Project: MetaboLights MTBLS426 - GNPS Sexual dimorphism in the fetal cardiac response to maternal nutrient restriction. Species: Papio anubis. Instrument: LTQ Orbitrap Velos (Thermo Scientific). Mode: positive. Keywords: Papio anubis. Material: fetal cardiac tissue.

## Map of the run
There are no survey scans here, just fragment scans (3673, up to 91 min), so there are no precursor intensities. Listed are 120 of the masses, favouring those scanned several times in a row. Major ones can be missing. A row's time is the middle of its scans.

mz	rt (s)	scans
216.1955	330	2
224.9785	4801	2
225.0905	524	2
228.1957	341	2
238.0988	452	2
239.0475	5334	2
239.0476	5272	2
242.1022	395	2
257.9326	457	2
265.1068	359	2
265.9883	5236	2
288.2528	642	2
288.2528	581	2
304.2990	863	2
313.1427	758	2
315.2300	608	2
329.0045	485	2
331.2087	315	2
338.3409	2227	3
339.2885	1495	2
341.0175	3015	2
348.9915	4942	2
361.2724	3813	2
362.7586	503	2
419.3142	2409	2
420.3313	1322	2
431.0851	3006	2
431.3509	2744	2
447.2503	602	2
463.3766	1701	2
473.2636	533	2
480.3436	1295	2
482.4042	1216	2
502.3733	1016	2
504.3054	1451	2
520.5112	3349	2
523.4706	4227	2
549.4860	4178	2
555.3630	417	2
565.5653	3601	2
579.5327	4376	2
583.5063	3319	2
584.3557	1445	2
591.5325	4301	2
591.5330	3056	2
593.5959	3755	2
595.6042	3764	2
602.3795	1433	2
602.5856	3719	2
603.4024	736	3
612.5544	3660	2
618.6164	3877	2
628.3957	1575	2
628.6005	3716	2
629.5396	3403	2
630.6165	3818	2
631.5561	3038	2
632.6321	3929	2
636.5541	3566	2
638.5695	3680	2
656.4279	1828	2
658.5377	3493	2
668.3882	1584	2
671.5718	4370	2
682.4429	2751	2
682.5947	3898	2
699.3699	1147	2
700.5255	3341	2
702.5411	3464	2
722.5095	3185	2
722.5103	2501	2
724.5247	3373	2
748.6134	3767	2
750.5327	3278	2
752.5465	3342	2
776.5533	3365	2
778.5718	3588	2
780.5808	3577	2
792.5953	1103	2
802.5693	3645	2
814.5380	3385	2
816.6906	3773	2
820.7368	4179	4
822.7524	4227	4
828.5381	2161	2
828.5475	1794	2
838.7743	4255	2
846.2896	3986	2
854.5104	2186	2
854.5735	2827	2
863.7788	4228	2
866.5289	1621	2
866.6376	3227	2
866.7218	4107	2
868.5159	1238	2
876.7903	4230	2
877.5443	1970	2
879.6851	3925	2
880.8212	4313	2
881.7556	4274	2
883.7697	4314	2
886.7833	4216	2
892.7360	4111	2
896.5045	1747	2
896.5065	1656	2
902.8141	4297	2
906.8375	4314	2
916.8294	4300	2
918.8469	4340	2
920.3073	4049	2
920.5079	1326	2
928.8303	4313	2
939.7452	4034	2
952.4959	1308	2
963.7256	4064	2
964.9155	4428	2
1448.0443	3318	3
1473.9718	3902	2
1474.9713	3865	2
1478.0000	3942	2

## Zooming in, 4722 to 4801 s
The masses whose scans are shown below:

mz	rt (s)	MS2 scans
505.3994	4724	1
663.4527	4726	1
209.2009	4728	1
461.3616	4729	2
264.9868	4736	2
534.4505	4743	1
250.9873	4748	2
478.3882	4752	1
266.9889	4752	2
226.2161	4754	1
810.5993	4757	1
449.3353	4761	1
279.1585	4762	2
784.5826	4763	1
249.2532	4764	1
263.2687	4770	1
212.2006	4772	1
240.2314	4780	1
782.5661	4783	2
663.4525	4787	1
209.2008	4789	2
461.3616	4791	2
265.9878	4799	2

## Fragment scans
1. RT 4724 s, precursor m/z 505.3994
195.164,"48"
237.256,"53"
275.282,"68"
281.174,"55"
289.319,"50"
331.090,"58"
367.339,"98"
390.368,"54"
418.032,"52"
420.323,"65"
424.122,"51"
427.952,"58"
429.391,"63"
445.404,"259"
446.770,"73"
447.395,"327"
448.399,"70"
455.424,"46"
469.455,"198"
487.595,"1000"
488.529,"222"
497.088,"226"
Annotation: Best ion formula, uncertain: C30H53N2O4+. This scan alone may not settle the call. Much of the strong signal is not assigned to this ion.

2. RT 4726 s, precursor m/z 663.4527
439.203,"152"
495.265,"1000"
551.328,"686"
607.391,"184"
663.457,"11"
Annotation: Losses from the precursor: C4H8 to 607.391. [M+H]+ of C42H63O4P, probably Tris(2,4-di-tert-butylphenyl)phosphate, CC(C)(C)c1ccc(OP(=O)(Oc2ccc(C(C)(C)C)cc2C(C)(C)C)Oc2ccc(C(C)(C)C)cc2C(C)(C)C)c(C(C)(C)C)c1. Confidence 0.80.
Structure candidates for C42H63O4P [M+H]+, most likely first:
Tris(2,4-di-tert-butylphenyl)phosphate, CC(C)(C)c1ccc(OP(=O)(Oc2ccc(C(C)(C)C)cc2C(C)(C)C)Oc2ccc(C(C)(C)C)cc2C(C)(C)C)c(C(C)(C)C)c1, p=0.80
tris(3,5-ditert-butylphenyl) phosphate, CC(C)(C)c1cc(OP(=O)(Oc2cc(C(C)(C)C)cc(C(C)(C)C)c2)Oc2cc(C(C)(C)C)cc(C(C)(C)C)c2)cc(C(C)(C)C)c1, p=0.04
something else, p=0.16

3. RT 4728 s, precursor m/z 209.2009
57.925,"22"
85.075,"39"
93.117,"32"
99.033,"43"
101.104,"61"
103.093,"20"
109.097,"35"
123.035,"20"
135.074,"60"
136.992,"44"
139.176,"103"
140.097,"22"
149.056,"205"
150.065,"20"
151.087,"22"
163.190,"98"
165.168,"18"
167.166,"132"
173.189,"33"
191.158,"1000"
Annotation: Ion formula C13H25N2+; adduct and structure open. This scan alone may not settle the call. Much of the strong signal is not assigned to this ion.

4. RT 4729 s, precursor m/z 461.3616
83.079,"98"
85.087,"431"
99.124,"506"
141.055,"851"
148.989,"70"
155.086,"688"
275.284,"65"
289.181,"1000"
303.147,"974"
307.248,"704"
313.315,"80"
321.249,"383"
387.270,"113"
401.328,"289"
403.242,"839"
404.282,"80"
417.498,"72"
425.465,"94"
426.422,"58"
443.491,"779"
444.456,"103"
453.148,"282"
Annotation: Best ion formula, uncertain: C29H49O4+. Much of the strong signal is not assigned to this ion.

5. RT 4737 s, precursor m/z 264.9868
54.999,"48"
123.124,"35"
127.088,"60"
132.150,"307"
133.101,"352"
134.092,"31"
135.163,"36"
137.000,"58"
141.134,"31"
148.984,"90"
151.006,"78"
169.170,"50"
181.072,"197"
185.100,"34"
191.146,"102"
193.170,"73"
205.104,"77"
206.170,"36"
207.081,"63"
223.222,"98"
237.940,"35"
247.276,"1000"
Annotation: No confident match or formula.

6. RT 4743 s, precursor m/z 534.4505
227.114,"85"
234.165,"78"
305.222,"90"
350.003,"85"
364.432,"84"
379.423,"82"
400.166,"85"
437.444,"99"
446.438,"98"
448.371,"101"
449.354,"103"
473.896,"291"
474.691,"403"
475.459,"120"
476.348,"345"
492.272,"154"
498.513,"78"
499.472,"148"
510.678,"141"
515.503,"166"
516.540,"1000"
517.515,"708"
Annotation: Best ion formula, uncertain: C33H60NO4+. Much of the strong signal is not assigned to this ion.

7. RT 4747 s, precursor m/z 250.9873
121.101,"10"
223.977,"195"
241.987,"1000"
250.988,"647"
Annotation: Reads as inorganic or metal-containing ion. This scan alone may not settle the call. Confidence 0.78.

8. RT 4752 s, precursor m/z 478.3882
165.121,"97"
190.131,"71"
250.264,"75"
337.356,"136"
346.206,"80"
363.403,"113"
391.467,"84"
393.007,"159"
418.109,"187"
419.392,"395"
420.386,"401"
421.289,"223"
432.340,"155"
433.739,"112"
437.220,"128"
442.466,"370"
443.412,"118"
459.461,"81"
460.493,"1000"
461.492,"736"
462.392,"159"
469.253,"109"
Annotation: Best ion formula, uncertain: C29H52NO4+. Much of the strong signal is not assigned to this ion.

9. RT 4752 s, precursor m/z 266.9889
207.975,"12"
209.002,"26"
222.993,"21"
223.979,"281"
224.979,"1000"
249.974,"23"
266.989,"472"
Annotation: Reads as inorganic or metal-containing ion. Confidence 0.80.

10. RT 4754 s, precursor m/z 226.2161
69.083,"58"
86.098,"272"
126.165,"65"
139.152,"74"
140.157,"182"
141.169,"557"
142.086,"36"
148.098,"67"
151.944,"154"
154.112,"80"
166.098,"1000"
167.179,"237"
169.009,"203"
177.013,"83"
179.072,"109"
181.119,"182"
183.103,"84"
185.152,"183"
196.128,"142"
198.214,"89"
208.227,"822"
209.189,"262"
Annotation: Losses from the precursor: NH3 to 209.189. Best ion formula, uncertain: C14H28NO+. Much of the strong signal is not assigned to this ion.

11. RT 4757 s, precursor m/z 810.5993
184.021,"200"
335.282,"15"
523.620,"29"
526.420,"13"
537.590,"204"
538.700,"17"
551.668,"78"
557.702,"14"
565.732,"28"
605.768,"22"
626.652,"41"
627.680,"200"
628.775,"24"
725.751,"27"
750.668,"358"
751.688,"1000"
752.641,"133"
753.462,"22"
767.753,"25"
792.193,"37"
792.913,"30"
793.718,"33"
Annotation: Best ion formula, uncertain: C46H85NO8P+. Much of the strong signal is not assigned to this ion.

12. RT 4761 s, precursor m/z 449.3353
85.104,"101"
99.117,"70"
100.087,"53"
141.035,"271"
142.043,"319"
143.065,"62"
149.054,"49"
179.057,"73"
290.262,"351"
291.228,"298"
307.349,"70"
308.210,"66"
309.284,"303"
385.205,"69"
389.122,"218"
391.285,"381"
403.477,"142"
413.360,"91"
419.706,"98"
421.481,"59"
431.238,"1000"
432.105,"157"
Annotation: Fragments with one fitting formula: 100.087 C4H10N3+, 99.117 C7H15+.

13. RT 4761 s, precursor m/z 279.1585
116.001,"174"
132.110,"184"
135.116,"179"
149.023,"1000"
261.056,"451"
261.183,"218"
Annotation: C16H23O4+; most likely C16H22O4 as [M+H]+. No structure assigned. Confidence 0.96.

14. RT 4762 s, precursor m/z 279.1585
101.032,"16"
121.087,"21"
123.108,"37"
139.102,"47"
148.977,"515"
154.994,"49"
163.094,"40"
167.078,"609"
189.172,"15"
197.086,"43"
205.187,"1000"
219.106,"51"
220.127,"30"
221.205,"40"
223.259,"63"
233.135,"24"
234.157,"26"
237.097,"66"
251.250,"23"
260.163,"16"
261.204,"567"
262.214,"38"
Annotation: Ion formula C16H23O4+; adduct and structure open. This scan alone may not settle the call. Much of the strong signal is not assigned to this ion.

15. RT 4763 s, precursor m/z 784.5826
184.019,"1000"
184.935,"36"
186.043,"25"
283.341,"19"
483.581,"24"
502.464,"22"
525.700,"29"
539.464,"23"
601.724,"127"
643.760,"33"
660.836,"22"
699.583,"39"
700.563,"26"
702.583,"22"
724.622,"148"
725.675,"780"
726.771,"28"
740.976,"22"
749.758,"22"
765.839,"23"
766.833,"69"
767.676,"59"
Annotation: Best ion formula, uncertain: C44H83NO8P+. Much of the strong signal is not assigned to this ion.

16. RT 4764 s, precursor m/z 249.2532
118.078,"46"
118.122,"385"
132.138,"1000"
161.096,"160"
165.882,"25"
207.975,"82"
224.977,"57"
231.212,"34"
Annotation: Fragments with one fitting formula: 132.138 C7H18NO+, 118.122 C6H16NO+.

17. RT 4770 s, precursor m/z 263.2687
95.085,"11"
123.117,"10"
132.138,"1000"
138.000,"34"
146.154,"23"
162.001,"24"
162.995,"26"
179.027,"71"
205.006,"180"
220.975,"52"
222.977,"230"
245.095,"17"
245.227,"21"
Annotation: Best ion formula, uncertain: C14H35N2O2+. Confidence 0.81.

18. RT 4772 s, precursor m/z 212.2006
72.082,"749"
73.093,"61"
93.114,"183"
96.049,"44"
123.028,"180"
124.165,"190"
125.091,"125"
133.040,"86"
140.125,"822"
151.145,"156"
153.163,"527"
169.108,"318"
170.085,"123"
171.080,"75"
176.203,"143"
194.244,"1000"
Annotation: Best ion formula, uncertain: C13H26NO+. This scan alone may not settle the call. Much of the strong signal is not assigned to this ion.

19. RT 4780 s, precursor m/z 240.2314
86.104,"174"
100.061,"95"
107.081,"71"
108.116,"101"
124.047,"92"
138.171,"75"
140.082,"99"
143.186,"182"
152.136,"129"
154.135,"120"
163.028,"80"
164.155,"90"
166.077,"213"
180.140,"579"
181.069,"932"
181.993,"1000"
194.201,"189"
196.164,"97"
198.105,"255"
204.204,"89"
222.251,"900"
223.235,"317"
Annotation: Best ion formula, uncertain: C15H30NO+. Much of the strong signal is not assigned to this ion.

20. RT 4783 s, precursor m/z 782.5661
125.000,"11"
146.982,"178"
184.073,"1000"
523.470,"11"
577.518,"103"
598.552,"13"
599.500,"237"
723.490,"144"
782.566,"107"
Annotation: Ion formula C42H82NNaO8P+; adduct and structure open. Confidence 0.97.

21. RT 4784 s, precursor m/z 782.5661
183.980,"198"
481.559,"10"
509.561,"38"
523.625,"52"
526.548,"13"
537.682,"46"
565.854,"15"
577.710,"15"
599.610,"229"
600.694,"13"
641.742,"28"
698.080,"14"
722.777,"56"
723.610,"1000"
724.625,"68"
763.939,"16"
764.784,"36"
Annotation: Best ion formula, uncertain: C44H81NO8P+. Much of the strong signal is not assigned to this ion.

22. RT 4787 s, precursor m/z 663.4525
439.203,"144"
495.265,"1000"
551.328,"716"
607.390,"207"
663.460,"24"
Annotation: Losses from the precursor: C4H8 to 607.390. [M+H]+ of C42H63O4P, probably Tris(2,4-di-tert-butylphenyl)phosphate, CC(C)(C)c1ccc(OP(=O)(Oc2ccc(C(C)(C)C)cc2C(C)(C)C)Oc2ccc(C(C)(C)C)cc2C(C)(C)C)c(C(C)(C)C)c1. Confidence 0.80.
Structure candidates for C42H63O4P [M+H]+, most likely first:
Tris(2,4-di-tert-butylphenyl)phosphate, CC(C)(C)c1ccc(OP(=O)(Oc2ccc(C(C)(C)C)cc2C(C)(C)C)Oc2ccc(C(C)(C)C)cc2C(C)(C)C)c(C(C)(C)C)c1, p=0.80
tris(3,5-ditert-butylphenyl) phosphate, CC(C)(C)c1cc(OP(=O)(Oc2cc(C(C)(C)C)cc(C(C)(C)C)c2)Oc2cc(C(C)(C)C)cc(C(C)(C)C)c2)cc(C(C)(C)C)c1, p=0.04
something else, p=0.16

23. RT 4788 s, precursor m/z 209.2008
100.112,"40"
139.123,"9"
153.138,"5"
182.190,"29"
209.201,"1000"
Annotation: Losses from the precursor: HCN to 182.190, C4H8 to 153.138. C13H25N2+; most likely C13H24N2 as [M+H]+. No structure assigned. Confidence 0.82.

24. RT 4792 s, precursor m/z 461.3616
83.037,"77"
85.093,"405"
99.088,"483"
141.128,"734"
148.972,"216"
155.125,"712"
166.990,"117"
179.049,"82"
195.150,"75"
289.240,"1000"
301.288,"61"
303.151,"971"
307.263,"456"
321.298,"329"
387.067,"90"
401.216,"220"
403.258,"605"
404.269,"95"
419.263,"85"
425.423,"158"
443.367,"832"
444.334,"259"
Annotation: Ion formula C29H49O4+; adduct and structure open. This scan alone may not settle the call. Much of the strong signal is not assigned to this ion.

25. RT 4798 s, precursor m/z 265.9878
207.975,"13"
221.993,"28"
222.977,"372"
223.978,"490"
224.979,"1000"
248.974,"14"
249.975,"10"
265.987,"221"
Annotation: Reads as inorganic or metal-containing ion. Confidence 0.80.

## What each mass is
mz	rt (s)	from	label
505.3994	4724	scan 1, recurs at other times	tentatively C30H53N2O4+ (the spectrum may be mixed) (perhaps background, or a peak's tail)
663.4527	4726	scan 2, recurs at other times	likely Tris(2,4-di-tert-butylphenyl)phosphate, C42H63O4P [M+H]+, usually a lab contaminant (perhaps background, or a peak's tail)
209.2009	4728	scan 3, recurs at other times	probably C13H25N2+ (the spectrum may be mixed) (perhaps background, or a peak's tail)
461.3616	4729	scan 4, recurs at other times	tentatively C29H49O4+ (the spectrum may be mixed) (perhaps background, or a peak's tail)
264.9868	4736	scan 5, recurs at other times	unknown (perhaps background, or a peak's tail)
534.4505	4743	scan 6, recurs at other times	tentatively C33H60NO4+ (the spectrum may be mixed) (perhaps background, or a peak's tail)
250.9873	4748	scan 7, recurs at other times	probably an inorganic or metal-containing ion (perhaps background, or a peak's tail)
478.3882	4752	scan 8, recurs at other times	tentatively C29H52NO4+ (the spectrum may be mixed) (perhaps background, or a peak's tail)
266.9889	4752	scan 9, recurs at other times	probably an inorganic or metal-containing ion (perhaps background, or a peak's tail)
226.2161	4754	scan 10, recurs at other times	tentatively C14H28NO+ (the spectrum may be mixed) (perhaps background, or a peak's tail)
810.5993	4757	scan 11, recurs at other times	tentatively C46H85NO8P+ (the spectrum may be mixed) (perhaps background, or a peak's tail)
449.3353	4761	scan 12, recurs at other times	unknown (perhaps background, or a peak's tail)
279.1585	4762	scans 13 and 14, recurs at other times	probably C16H22O4 [M+H]+ (perhaps background, or a peak's tail)
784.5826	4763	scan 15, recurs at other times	tentatively C44H83NO8P+ (the spectrum may be mixed) (perhaps background, or a peak's tail)
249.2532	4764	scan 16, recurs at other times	unknown (perhaps background, or a peak's tail)
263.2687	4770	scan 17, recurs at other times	tentatively C14H35N2O2+ (perhaps background, or a peak's tail)
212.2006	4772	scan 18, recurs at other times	tentatively C13H26NO+ (the spectrum may be mixed) (perhaps background, or a peak's tail)
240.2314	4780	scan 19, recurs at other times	tentatively C15H30NO+ (the spectrum may be mixed) (perhaps background, or a peak's tail)
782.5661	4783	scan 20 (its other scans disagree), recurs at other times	C42H82NNaO8P+ (perhaps background, or a peak's tail)
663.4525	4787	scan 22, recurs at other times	likely Tris(2,4-di-tert-butylphenyl)phosphate, C42H63O4P [M+H]+, usually a lab contaminant (perhaps background, or a peak's tail)
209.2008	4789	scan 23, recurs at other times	probably C13H24N2 [M+H]+ (perhaps background, or a peak's tail)
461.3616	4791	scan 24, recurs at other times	probably C29H49O4+ (the spectrum may be mixed) (perhaps background, or a peak's tail)
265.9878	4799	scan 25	probably an inorganic or metal-containing ion